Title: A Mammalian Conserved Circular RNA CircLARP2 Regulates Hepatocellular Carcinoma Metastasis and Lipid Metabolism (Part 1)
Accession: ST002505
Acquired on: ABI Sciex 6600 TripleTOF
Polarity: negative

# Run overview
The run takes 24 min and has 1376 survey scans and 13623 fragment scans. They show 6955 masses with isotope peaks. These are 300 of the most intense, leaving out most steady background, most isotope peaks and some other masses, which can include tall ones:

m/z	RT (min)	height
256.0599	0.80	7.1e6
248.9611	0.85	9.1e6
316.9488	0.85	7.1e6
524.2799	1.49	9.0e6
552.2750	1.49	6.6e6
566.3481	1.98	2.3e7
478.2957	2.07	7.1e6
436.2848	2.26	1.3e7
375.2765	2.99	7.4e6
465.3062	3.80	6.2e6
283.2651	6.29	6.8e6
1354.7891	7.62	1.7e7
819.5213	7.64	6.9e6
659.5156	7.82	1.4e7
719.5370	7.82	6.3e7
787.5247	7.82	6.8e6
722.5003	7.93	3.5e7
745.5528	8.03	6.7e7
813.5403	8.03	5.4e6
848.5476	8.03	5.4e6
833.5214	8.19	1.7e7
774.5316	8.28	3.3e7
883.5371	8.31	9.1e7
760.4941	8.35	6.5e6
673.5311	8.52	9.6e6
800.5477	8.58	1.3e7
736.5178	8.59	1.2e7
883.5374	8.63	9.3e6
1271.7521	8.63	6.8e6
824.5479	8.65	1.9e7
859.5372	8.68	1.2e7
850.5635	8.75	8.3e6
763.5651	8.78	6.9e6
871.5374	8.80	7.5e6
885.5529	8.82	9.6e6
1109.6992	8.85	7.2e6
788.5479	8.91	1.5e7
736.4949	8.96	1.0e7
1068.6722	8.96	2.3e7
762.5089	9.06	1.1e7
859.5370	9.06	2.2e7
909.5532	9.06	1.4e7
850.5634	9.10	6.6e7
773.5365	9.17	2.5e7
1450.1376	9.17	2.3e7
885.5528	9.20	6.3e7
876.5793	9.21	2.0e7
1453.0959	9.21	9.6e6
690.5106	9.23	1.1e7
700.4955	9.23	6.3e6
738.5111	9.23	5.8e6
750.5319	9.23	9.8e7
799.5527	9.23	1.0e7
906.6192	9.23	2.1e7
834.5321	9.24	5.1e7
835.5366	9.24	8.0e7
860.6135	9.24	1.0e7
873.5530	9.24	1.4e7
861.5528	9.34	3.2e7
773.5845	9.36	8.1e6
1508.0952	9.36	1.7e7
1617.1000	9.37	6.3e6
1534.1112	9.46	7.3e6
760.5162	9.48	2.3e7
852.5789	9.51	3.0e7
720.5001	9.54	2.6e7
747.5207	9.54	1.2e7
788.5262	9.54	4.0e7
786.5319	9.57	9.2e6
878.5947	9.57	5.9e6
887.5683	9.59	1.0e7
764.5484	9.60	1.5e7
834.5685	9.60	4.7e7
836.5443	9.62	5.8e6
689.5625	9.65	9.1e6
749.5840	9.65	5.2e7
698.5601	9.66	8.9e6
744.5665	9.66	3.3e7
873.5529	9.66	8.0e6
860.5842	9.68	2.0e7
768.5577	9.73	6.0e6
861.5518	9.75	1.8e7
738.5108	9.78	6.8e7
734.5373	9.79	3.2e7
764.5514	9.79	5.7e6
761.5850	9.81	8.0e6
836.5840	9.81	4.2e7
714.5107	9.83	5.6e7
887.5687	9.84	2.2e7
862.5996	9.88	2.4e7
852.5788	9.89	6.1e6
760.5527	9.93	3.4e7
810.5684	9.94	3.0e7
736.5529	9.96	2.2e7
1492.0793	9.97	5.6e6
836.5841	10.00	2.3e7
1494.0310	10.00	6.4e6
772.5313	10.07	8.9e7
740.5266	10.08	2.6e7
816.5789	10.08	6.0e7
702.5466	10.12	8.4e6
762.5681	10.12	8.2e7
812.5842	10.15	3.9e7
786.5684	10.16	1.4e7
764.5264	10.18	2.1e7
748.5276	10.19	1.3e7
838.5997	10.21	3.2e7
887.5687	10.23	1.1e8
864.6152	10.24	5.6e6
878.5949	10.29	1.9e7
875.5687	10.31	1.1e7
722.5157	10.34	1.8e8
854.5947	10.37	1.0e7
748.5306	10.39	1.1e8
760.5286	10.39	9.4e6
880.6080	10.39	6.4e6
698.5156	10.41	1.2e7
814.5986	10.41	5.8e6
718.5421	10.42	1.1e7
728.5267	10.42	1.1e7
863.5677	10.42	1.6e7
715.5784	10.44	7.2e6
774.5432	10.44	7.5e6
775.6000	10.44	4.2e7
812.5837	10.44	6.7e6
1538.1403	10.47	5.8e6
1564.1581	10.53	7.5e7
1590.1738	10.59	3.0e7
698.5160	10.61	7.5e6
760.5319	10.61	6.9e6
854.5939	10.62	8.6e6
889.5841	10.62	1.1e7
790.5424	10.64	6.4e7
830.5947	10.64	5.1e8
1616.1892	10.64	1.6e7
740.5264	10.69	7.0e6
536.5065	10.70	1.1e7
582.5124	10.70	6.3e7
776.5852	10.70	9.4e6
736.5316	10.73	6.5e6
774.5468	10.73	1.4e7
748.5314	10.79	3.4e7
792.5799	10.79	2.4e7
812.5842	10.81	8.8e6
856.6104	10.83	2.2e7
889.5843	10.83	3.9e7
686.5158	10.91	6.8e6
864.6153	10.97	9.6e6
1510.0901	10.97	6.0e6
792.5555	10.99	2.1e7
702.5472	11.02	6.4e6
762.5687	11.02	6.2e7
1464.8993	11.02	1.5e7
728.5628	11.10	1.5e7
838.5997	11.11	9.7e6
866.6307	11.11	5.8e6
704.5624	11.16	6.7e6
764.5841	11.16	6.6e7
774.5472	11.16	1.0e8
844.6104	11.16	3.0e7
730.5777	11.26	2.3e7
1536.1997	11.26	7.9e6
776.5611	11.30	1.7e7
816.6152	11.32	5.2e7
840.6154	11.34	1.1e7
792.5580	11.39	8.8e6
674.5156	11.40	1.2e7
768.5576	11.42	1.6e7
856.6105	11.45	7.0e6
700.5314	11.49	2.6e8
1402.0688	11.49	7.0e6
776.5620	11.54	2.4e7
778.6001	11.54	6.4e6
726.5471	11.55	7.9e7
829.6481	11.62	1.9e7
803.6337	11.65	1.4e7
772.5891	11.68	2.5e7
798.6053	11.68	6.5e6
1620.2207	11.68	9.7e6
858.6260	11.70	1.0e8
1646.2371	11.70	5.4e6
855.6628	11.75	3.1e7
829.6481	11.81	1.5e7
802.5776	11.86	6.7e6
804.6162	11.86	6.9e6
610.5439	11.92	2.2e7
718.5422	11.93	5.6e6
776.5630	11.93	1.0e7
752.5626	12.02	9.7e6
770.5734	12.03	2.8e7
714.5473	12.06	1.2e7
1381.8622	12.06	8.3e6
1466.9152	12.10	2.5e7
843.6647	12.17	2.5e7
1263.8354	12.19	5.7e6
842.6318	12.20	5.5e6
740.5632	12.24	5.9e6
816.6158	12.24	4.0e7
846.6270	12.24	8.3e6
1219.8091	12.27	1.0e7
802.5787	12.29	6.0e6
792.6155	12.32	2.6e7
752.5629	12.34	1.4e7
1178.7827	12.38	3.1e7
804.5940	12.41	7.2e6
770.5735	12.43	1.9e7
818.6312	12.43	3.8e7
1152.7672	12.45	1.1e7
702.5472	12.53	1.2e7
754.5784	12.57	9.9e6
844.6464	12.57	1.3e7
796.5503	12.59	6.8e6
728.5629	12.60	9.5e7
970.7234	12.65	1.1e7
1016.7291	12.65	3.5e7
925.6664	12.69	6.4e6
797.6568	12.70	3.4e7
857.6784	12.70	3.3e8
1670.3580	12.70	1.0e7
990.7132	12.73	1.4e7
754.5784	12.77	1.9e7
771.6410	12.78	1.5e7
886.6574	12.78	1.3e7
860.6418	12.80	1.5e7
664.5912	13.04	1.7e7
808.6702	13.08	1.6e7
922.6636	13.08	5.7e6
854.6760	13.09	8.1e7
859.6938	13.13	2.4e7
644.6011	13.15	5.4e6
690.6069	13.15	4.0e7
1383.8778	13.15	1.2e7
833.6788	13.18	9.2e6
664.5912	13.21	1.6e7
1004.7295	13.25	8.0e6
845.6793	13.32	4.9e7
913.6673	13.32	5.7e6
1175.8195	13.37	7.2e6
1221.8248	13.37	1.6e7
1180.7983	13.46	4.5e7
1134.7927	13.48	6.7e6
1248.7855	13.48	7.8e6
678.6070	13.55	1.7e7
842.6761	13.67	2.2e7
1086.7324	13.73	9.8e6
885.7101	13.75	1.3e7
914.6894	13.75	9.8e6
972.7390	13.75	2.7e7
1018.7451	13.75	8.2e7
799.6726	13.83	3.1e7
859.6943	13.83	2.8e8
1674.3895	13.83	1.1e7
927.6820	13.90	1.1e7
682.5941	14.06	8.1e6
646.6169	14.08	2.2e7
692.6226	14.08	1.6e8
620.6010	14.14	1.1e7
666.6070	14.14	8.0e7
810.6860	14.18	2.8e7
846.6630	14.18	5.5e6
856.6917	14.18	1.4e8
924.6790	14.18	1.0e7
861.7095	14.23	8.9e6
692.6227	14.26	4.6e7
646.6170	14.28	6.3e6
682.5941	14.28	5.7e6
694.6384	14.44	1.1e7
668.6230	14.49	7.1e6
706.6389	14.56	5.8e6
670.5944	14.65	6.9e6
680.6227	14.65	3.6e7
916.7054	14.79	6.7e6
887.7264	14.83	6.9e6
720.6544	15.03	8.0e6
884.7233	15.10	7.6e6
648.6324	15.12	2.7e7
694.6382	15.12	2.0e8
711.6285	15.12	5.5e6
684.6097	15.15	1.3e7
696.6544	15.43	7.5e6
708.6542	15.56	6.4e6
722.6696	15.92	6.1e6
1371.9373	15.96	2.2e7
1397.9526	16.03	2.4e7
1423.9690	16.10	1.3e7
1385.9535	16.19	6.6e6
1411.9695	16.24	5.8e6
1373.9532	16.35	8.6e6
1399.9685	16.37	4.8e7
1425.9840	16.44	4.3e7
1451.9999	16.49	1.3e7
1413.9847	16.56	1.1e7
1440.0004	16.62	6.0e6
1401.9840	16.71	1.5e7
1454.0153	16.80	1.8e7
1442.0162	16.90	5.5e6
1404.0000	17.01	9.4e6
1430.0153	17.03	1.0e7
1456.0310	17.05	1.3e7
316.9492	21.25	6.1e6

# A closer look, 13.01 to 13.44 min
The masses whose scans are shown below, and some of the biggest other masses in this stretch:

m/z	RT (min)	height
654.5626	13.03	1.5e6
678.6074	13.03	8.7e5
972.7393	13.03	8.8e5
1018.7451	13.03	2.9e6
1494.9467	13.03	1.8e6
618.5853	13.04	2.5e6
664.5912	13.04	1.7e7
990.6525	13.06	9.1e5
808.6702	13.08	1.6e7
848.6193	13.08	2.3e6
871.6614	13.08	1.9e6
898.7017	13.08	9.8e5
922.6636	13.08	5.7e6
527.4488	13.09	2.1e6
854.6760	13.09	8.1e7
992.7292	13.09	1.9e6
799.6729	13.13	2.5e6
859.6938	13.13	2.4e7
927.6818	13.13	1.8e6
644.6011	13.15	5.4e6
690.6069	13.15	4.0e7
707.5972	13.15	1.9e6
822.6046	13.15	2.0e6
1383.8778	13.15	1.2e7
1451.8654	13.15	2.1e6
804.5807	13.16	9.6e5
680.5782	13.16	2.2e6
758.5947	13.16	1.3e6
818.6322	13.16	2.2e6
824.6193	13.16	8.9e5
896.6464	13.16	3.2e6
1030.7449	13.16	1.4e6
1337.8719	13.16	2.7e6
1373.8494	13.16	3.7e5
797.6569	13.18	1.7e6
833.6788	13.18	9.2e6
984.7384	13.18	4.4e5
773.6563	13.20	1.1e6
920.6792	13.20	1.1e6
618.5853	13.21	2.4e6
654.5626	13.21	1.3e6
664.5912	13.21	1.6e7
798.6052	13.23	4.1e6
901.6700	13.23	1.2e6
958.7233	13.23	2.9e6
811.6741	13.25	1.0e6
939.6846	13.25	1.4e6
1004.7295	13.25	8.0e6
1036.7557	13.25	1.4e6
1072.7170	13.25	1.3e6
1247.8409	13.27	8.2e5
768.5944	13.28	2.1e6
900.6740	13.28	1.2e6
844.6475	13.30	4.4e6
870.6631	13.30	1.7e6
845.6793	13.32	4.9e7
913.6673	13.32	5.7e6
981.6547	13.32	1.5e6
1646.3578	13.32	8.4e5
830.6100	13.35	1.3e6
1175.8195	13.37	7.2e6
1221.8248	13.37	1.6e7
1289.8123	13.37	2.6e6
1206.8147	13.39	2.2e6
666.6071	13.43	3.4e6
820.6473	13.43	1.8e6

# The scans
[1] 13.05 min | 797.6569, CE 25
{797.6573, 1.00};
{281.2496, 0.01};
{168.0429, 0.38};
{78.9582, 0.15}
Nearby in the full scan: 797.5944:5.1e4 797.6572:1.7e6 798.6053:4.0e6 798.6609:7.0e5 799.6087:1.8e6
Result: Probably SM 41:2;O2, C46H91N2O6P, as [M-H]-.
Peak formulas, by exact mass:
797.6573: C46H90N2O6P- (precursor)
168.0429: C4H11NO4P-

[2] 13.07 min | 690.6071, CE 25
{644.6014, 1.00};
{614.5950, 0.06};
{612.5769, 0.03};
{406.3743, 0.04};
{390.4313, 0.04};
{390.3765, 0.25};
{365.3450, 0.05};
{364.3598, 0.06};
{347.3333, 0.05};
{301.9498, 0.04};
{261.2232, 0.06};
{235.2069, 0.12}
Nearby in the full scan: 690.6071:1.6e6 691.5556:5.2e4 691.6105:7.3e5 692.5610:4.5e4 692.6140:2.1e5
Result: Ion formula C43H80NO5-; adduct and structure open.
Peak formulas, by exact mass:
644.6014: C42H78NO3- (loss of CH2O2)
390.3765: C26H48NO-
364.3598: C24H46NO-
347.3333: C24H43O-
261.2232: C18H29O-
235.2069: C16H27O-

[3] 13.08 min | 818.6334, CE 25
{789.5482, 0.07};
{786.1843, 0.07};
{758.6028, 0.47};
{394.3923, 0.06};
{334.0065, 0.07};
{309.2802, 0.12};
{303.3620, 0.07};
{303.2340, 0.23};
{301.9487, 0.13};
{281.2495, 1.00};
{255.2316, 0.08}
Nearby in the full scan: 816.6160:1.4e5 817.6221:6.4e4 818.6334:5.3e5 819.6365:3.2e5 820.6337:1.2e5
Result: Probably HexCer 40:1;O2, C46H89NO8, as [M+Cl]-. Another ion of the same compound would help confirm this.
Peak formulas, by exact mass:
309.2802: C20H37O2-
303.2340: C20H31O2-
281.2495: C18H33O2-

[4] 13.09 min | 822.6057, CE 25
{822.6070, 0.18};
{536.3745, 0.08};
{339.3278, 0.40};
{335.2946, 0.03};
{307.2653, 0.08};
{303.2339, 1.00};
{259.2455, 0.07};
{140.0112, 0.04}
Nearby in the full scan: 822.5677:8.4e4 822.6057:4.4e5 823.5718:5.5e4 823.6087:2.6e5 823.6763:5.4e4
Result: [M-H]- of PE 20:4_22:0, C47H86NO8P (rule-based lipid annotation). Chain lengths come from the fragments; sn-positions and double-bond positions are open.
Peak formulas, by exact mass:
822.6070: C47H85NO8P- (precursor)
536.3745: C27H55NO7P-
339.3278: C22H43O2-
307.2653: C20H35O2-
303.2339: C20H31O2-

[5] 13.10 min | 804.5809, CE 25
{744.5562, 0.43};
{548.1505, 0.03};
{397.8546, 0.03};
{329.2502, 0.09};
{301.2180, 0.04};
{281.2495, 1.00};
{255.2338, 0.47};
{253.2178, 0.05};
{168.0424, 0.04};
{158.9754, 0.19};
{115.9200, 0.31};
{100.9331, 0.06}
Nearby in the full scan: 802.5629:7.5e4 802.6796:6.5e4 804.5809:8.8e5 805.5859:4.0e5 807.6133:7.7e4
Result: Level 3: PC 16:0_18:1 | C42H82NO8P | [M+HCOO]-.
Peak formulas, by exact mass:
744.5562: C41H79NO8P- (loss of C2H4O2)
329.2502: C22H33O2-
281.2495: C18H33O2-
255.2338: C16H31O2-
253.2178: C16H29O2-

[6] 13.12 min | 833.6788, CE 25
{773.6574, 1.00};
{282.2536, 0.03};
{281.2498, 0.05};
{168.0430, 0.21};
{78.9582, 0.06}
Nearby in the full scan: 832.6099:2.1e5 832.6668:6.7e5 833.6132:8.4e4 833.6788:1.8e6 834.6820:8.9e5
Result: Fragments are those of a sphingomyelin. Mass fits SM 40:0;O2, C45H93N2O6P, as [M+HCOO]-.
Peak formulas, by exact mass:
773.6574: C44H90N2O6P- (loss of C2H4O2)
281.2498: C18H33O2-
168.0430: C4H11NO4P-

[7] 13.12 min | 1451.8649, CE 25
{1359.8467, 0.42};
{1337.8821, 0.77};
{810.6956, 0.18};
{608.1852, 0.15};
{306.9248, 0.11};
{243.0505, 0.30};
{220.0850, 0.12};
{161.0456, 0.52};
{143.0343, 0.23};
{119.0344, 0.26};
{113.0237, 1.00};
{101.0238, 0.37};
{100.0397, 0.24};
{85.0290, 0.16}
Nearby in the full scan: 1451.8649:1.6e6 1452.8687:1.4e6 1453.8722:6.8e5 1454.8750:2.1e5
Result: Ion formula probably C70H126F3N2O25-. Class: Sphingolipids. Another ion of the same compound would help confirm this.
Peak formulas, by exact mass:
1337.8821: C67H126F3NO21-•
161.0456: C6H9O5-
119.0344: C4H7O4-
101.0238: C4H5O3-
100.0397: C4H6NO2-
85.0290: C4H5O2-

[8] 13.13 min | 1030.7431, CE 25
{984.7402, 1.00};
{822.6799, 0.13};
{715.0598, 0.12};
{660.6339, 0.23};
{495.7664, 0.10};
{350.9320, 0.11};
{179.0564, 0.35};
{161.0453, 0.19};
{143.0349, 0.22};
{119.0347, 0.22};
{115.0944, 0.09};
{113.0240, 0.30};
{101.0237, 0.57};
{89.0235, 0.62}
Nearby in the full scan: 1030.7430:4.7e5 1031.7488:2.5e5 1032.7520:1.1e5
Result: Ion formula C56H104NO15-; adduct and structure open. Class: Sphingolipids.
Peak formulas, by exact mass:
984.7402: C55H102NO13- (loss of CH2O2)
660.6339: C43H82NO3-
179.0564: C6H11O6-
161.0453: C6H9O5-
143.0349: C6H7O4-
119.0347: C4H7O4-
113.0240: C5H5O3-

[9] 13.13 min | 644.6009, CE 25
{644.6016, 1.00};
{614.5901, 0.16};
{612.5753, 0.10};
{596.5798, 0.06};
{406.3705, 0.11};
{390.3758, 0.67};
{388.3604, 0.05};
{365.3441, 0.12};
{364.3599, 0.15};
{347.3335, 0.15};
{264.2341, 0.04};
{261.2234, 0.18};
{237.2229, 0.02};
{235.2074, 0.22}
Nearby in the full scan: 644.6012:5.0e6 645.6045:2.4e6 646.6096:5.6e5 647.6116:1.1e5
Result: Comes out with scan 2, and together they fit one molecule, C42H79NO3, as [M+HCOO]- there and [M-H]- here. The ion is then C42H78NO3-.
Peak formulas, by exact mass:
644.6016: C42H78NO3- (precursor)
614.5901: C41H76NO2- (loss of CH2O)
612.5753: C41H74NO2- (loss of CH4O)
596.5798: C41H74NO- (loss of CH4O2)
406.3705: C26H48NO2-
390.3758: C26H48NO-
388.3604: C26H46NO-
365.3441: C24H45O2-
364.3599: C24H46NO-
347.3335: C24H43O-
264.2341: C17H30NO-
261.2234: C18H29O-
235.2074: C16H27O-

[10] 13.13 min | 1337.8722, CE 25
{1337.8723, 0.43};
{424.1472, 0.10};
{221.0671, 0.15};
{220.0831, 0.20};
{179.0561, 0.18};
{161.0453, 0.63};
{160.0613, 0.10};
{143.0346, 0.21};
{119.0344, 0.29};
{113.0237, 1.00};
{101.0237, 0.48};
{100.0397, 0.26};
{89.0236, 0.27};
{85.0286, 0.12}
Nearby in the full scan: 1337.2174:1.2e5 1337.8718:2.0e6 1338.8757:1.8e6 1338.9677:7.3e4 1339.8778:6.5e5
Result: Ion formula C68H125N2O23-; adduct and structure open.

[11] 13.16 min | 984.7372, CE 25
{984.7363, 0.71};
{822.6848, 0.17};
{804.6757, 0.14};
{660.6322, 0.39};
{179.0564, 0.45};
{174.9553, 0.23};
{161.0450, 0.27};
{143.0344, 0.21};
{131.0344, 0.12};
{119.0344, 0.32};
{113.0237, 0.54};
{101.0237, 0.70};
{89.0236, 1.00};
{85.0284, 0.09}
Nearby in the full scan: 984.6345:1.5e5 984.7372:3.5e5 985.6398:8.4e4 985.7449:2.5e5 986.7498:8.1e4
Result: Appears at about the same time as scan 8, which has this ion among its fragments, so it may be a piece broken off in the ion source. From this scan alone: Ion formula C55H102NO13-; adduct and structure open.

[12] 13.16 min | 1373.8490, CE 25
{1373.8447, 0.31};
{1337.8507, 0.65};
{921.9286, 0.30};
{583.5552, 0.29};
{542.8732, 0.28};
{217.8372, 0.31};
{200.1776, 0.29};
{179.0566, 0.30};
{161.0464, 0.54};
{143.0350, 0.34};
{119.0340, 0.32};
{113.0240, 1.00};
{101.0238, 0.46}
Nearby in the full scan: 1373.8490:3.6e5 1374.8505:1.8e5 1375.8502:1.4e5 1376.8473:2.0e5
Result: Comes out with scan 10, and the two masses fit one molecule, C68H126N2O23, as [M-H]- there and [M+Cl]- here. [M+Cl]- of C68H126N2O23; a weak lead is GA1 d20:1/22:0, CCCCCCCCCCCCCCCC=CC(O)C(COC1OC(CO)C(OC2OC(CO)C(OC3OC(CO)C(O)C(OC4OC(CO)C(O)C(O)C4O)C3NC(C)=O)C(O)C2O)C(O)C1O)NC(=O)CCCCCCCCCCCCCCCCCCCCC or something close to it. Class: Sphingolipids. Another ion of the same compound would help confirm this.
Peak formulas, by exact mass:
1373.8447: C68H126ClN2O23- (precursor)
179.0566: C6H11O6-
161.0464: C6H9O5-
143.0350: C6H7O4-
113.0240: C5H5O3-
101.0238: C4H5O3-

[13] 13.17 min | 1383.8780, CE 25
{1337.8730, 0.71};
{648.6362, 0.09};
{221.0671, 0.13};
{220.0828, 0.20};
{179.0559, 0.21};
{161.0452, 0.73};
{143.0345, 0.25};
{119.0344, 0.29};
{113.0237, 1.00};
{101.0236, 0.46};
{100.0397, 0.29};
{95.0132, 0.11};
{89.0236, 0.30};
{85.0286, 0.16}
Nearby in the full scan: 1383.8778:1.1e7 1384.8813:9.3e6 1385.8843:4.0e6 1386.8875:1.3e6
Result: Comes out with scan 12, and together they fit one molecule, C68H126N2O23, as [M+Cl]- there and [M+HCOO]- here. That would make the ion C69H127N2O25-.
Peak formulas, by exact mass:
1337.8730: C68H125N2O23- (loss of CH2O2)
221.0671: C8H13O7-
220.0828: C8H14NO6-
179.0559: C6H11O6-
161.0452: C6H9O5-
143.0345: C6H7O4-
119.0344: C4H7O4-
95.0132: C5H3O2-

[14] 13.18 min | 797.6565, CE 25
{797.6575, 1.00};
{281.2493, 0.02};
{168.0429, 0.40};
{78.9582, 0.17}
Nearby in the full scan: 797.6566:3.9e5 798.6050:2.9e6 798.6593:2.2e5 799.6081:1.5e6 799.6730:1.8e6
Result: Probably SM 41:2;O2, C46H91N2O6P, as [M-H]-.
Peak formulas, by exact mass:
797.6575: C46H90N2O6P- (precursor)
281.2493: C18H33O2-
168.0429: C4H11NO4P-

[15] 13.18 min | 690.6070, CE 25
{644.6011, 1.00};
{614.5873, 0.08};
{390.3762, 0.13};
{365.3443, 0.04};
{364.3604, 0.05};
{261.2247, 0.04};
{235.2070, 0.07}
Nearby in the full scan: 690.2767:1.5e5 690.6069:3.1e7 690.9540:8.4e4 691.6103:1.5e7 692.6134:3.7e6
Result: Ion formula C43H80NO5-; adduct and structure open.
Peak formulas, by exact mass:
644.6011: C42H78NO3- (loss of CH2O2)
390.3762: C26H48NO-
365.3443: C24H45O2-
364.3604: C24H46NO-
235.2070: C16H27O-

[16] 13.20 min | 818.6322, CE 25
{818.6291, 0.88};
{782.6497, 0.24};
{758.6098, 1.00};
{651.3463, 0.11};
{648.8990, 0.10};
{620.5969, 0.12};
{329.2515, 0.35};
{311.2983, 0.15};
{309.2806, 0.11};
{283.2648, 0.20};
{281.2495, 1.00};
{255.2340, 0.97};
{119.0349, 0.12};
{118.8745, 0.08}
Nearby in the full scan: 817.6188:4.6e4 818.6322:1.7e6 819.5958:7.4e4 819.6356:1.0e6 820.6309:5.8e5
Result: A weak lead: PC O-36:1, C44H88NO7P, [M+HCOO]-.
Peak formulas, by exact mass:
818.6291: C45H89NO9P- (precursor)
758.6098: C43H85NO7P- (loss of C2H4O2)
309.2806: C20H37O2-
283.2648: C18H35O2-
281.2495: C18H33O2-
255.2340: C16H31O2-
119.0349: C4H7O4-

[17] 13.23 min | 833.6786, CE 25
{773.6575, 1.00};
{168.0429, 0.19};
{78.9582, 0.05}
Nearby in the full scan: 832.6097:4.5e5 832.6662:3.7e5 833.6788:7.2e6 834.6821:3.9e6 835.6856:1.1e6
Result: [M+HCOO]- of SM 40:0;O2, C45H93N2O6P.
Peak formulas, by exact mass:
773.6575: C44H90N2O6P- (loss of C2H4O2)
168.0429: C4H11NO4P-

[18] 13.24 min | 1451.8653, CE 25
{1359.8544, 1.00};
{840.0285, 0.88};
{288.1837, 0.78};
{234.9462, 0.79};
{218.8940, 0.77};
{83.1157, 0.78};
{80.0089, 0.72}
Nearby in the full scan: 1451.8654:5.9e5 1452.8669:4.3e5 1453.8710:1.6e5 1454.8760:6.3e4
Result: Appears at about the same time as scan 12, and the two masses fit one molecule, C68H126N2O23, as [M+Cl]- there and [M+CF3COO]- here. The ion is then C70H126F3N2O25-.
Peak formulas, by exact mass:
288.1837: C15H23F3N2-•

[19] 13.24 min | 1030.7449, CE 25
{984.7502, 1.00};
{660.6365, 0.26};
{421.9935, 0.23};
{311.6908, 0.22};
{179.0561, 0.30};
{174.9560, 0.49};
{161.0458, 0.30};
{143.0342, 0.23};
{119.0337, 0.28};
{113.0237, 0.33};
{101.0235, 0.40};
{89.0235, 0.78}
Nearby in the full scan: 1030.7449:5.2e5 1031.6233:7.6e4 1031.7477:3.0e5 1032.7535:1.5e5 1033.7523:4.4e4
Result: Ion formula C56H104NO15-; adduct and structure open.

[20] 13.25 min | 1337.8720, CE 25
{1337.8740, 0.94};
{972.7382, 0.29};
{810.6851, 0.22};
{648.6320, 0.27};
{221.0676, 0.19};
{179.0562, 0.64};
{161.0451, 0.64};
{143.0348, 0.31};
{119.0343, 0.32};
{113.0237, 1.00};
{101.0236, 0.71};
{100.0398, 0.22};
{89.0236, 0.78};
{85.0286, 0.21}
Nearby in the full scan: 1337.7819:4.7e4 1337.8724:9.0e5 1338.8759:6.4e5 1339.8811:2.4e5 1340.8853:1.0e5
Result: Comes out with scan 12, and together they fit one molecule, C68H126N2O23, as [M+Cl]- there and [M-H]- here. That would make the ion C68H125N2O23-.

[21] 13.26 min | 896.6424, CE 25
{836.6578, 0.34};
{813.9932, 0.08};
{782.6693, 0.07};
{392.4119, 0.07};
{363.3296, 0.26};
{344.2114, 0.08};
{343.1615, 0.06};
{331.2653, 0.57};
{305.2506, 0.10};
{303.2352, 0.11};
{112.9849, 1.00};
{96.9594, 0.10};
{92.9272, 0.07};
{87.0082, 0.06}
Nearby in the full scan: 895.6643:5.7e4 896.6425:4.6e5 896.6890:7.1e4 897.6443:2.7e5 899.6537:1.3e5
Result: Elutes with scan 3, and the two masses fit one molecule, C46H89NO8, as [M+Cl]- there and [M+CF3COO]- here. Without that clue: Ion formula probably C48H92NNaO10P-. Another ion of the same compound would help confirm this.

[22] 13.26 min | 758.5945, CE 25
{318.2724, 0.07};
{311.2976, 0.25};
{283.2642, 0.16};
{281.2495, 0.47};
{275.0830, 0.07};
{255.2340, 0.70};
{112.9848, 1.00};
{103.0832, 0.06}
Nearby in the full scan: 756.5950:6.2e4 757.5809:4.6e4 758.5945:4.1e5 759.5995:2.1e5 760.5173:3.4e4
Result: Appears at about the same time as scan 2, and the two masses fit one molecule, C42H79NO3, as [M+HCOO]- there and [M+HCOO+HCOONa]- here. So this ion is probably C44H81NNaO7-.
Peak formulas, by exact mass:
283.2642: C18H35O2-
281.2495: C18H33O2-
255.2340: C16H31O2-

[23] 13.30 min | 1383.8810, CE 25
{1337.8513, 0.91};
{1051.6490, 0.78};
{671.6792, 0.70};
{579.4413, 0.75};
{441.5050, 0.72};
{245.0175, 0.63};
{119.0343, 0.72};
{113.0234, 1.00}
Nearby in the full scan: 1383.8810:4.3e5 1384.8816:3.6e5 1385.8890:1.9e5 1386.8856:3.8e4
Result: Comes out with scan 12, and together they fit one molecule, C68H126N2O23, as [M+Cl]- there and [M+HCOO]- here. So this ion is probably C69H127N2O25-.

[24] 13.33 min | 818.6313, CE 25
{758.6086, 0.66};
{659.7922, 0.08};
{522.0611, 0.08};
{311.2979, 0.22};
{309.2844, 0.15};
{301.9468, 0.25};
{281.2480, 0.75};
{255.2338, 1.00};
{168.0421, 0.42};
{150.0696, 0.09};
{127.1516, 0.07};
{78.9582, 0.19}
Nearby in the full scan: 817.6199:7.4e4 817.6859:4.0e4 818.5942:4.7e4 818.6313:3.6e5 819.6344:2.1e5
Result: Ion formula C45H89NO9P-; adduct and structure open. This scan alone may not settle the call.

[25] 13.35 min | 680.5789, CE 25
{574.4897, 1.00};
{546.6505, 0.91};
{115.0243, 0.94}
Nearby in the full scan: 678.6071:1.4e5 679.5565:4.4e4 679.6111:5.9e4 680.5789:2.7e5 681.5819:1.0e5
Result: This mass peaks at the same time as that of scan 2, and together they fit one molecule, C42H79NO3, as [M+HCOO]- there and [M+Cl]- here. That would make the ion C42H79ClNO3-.

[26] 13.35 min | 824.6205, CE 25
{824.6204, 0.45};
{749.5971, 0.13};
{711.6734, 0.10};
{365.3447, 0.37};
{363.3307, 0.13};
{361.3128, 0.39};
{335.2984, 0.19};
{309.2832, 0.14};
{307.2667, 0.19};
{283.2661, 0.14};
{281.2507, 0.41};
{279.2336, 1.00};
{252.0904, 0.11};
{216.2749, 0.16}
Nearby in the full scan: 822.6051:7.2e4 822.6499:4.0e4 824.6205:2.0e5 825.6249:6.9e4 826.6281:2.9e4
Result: Ion C47H87NO8P-, likely [M-H]- of C47H88NO8P; structure open. Class: Glycerophospholipids.
Peak formulas, by exact mass:
824.6204: C47H87NO8P- (precursor)
365.3447: C24H45O2-
361.3128: C24H41O2-
279.2336: C18H31O2-

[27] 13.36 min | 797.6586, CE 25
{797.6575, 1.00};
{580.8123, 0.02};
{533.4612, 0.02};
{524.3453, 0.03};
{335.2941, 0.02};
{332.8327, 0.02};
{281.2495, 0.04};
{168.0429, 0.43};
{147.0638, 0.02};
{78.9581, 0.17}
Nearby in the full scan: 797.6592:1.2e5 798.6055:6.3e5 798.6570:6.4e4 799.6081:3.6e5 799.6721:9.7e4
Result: Probably SM 41:2;O2, C46H91N2O6P, as [M-H]-.
Peak formulas, by exact mass:
797.6575: C46H90N2O6P- (precursor)
281.2495: C18H33O2-
168.0429: C4H11NO4P-

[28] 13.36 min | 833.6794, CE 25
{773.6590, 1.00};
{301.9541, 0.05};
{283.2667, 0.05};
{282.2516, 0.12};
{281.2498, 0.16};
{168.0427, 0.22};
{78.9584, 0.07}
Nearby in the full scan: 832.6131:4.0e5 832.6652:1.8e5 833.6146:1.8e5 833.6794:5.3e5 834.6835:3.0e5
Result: Lipid: SM 40:0;O2 (C45H93N2O6P, [M+HCOO]-).
Peak formulas, by exact mass:
281.2498: C18H33O2-
168.0427: C4H11NO4P-
78.9584: O3P-

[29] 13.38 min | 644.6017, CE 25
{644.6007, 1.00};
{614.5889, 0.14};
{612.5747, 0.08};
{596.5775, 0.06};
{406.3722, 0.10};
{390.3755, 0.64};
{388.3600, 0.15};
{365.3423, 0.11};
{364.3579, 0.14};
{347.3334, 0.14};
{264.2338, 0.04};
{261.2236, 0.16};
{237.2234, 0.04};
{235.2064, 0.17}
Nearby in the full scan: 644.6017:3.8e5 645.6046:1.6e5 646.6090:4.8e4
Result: This mass peaks at the same time as that of scan 2, and the two masses fit one molecule, C42H79NO3, as [M+HCOO]- there and [M-H]- here. A weak lead: Cer 42:3;O2, C42H79NO3, [M-H]-.
Peak formulas, by exact mass:
644.6007: C42H78NO3- (precursor)
614.5889: C41H76NO2- (loss of CH2O)
612.5747: C41H74NO2- (loss of CH4O)
390.3755: C26H48NO-
388.3600: C26H46NO-
347.3334: C24H43O-
264.2338: C17H30NO-
261.2236: C18H29O-
237.2234: C16H29O-

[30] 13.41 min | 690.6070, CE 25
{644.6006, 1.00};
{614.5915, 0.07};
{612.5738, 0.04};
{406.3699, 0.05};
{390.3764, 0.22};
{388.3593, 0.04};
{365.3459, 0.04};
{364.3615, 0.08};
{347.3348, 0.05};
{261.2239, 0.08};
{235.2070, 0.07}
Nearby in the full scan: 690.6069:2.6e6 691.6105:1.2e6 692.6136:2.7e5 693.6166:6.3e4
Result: Comes out with scan 29, and the two masses fit one molecule, C42H79NO3, as [M-H]- there and [M+HCOO]- here. So this ion is probably C43H80NO5-.
Peak formulas, by exact mass:
644.6006: C42H78NO3- (loss of CH2O2)
614.5915: C41H76NO2- (loss of C2H4O3)
406.3699: C26H48NO2-
390.3764: C26H48NO-
261.2239: C18H29O-
235.2070: C16H27O-

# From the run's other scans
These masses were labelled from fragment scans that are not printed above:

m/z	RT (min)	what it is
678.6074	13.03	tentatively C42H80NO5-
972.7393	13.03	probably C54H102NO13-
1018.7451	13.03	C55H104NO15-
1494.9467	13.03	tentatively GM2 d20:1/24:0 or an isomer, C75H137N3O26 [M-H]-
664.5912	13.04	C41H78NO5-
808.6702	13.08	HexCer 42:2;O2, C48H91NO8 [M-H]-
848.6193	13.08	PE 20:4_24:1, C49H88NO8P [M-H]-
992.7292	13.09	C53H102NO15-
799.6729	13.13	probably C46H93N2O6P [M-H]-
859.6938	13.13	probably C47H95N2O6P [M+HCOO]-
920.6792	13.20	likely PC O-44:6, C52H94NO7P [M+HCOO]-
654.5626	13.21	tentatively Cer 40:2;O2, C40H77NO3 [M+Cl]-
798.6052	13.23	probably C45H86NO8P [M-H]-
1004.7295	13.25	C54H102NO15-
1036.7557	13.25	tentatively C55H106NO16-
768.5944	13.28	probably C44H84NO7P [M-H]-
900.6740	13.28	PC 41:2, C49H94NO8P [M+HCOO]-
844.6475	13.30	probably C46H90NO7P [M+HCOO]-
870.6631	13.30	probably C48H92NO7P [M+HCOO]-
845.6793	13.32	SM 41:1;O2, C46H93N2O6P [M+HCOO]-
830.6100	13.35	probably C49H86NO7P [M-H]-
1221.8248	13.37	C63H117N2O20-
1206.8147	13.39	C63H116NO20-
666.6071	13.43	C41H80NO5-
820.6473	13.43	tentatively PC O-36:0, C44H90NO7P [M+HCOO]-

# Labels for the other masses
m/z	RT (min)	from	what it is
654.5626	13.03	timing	probably [M+Cl]- of the molecule that gives 664.5912 (C40H77NO3)
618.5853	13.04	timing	probably [M-H]- of the molecule that gives 664.5912 (C40H77NO3)
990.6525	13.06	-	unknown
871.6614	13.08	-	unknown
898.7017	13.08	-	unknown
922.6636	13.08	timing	probably [M+CF3COO]- of the molecule that gives 808.6702 (HexCer 42:2;O2)
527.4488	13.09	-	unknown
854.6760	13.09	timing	probably [M+HCOO]- of the molecule that gives 808.6702 (HexCer 42:2;O2)
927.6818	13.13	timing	probably [M+HCOO+HCOONa]- of the molecule that gives 859.6938 (C47H95N2O6P)
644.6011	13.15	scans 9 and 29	tentatively Cer 42:3;O2, C42H79NO3 [M-H]-
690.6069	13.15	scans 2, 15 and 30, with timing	probably [M+HCOO]- of the molecule that gives 644.6011 (tentatively Cer 42:3;O2)
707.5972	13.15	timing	probably [M+NO3]- of the molecule that gives 644.6011 (tentatively Cer 42:3;O2)
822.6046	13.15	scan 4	PE 20:4_22:0, C47H86NO8P [M-H]-
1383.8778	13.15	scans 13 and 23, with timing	probably [M+HCOO]- of the molecule that gives 1373.8494 (tentatively GA1 d20:1/22:0 or an isomer)
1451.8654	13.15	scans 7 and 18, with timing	probably [M+CF3COO]- of the molecule that gives 1373.8494 (tentatively GA1 d20:1/22:0 or an isomer)
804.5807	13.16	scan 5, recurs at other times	PC 16:0_18:1, C42H82NO8P [M+HCOO]- (perhaps background, or a peak's tail)
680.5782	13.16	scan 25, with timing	probably [M+Cl]- of the molecule that gives 644.6011 (tentatively Cer 42:3;O2)
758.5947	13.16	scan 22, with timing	probably C44H81NNaO7-, though it may just be [M+CF3COO]- of the molecule that gives 644.6011 (tentatively Cer 42:3;O2)
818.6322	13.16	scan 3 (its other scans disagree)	likely HexCer 40:1;O2, C46H89NO8 [M+Cl]-
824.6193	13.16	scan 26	probably C47H88NO8P [M-H]-
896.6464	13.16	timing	probably [M+CF3COO]- of the molecule that gives 818.6322 (likely HexCer 40:1;O2)
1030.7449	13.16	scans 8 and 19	C56H104NO15-
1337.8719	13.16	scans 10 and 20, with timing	probably [M-H]- of the molecule that gives 1373.8494 (tentatively GA1 d20:1/22:0 or an isomer)
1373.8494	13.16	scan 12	tentatively GA1 d20:1/22:0 or an isomer, C68H126N2O23 [M+Cl]-
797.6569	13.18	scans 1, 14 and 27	likely SM 41:2;O2, C46H91N2O6P [M-H]-
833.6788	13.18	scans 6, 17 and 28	SM 40:0;O2, C45H93N2O6P [M+HCOO]-
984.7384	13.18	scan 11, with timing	C55H102NO13-, probably an in-source fragment of the molecule that gives 1030.7449 (C56H104NO15-)
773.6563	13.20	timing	probably an in-source fragment of the molecule that gives 833.6788 (SM 40:0;O2)
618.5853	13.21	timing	probably [M-H]- of the molecule that gives 654.5626 (tentatively Cer 40:2;O2)
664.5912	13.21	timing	probably [M+HCOO]- of the molecule that gives 654.5626 (tentatively Cer 40:2;O2)
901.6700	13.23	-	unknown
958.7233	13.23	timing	probably [M-H]- of the molecule that gives 1004.7295 (C53H101NO13)
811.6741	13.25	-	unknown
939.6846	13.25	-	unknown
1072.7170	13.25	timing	probably [M+HCOO+HCOONa]- of the molecule that gives 1004.7295 (C53H101NO13)
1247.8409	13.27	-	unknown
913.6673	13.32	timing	probably [M+HCOO+HCOONa]- of the molecule that gives 845.6793 (SM 41:1;O2)
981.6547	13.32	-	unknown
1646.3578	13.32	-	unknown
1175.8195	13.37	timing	probably [M-H]- of the molecule that gives 1221.8248 (C62H116N2O18)
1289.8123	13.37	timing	probably [M+HCOO+HCOONa]- of the molecule that gives 1221.8248 (C62H116N2O18)

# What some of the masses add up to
- At 13.04 min, 3 masses probably come from one molecule, C40H77NO3: 664.5912 [M+HCOO]-, 618.5853 [M-H]- and 654.5626 [M+Cl]-.
- At 13.08 min, 3 masses probably come from one molecule, HexCer 42:2;O2 (C48H91NO8): 808.6702 [M-H]-, 854.6760 [M+HCOO]- and 922.6636 [M+CF3COO]-.
- At 13.13 min, 2 masses probably come from one molecule, C47H95N2O6P: 859.6938 [M+HCOO]- and 927.6818 [M+HCOO+HCOONa]-.
- At 13.15 min, 4 masses probably come from one molecule, tentatively Cer 42:3;O2 (C42H79NO3): 644.6011 [M-H]-, 690.6069 [M+HCOO]-, 680.5782 [M+Cl]- and 707.5972 [M+NO3]-.
- At 13.16 min, 2 masses probably come from one molecule, likely HexCer 40:1;O2 (C46H89NO8): 818.6322 [M+Cl]- and 896.6464 [M+CF3COO]-.
- At 13.16 min, 4 masses probably come from one molecule, tentatively GA1 d20:1/22:0 or an isomer (C68H126N2O23): 1373.8494 [M+Cl]-, 1337.8719 [M-H]-, 1383.8778 [M+HCOO]- and 1451.8654 [M+CF3COO]-.
- At 13.18 min, 2 masses probably come from one molecule, SM 40:0;O2 (C45H93N2O6P): 833.6788 [M+HCOO]- and 773.6563 fragment.
- At 13.21 min, 3 masses probably come from one molecule, tentatively Cer 40:2;O2 (C40H77NO3): 654.5626 [M+Cl]-, 618.5853 [M-H]- and 664.5912 [M+HCOO]-.
- At 13.25 min, 3 masses probably come from one molecule, C53H101NO13: 1004.7295 [M+HCOO]-, 958.7233 [M-H]- and 1072.7170 [M+HCOO+HCOONa]-.
- At 13.32 min, 2 masses probably come from one molecule, SM 41:1;O2 (C46H93N2O6P): 845.6793 [M+HCOO]- and 913.6673 [M+HCOO+HCOONa]-.
- At 13.37 min, 3 masses probably come from one molecule, C62H116N2O18: 1221.8248 [M+HCOO]-, 1175.8195 [M-H]- and 1289.8123 [M+HCOO+HCOONa]-.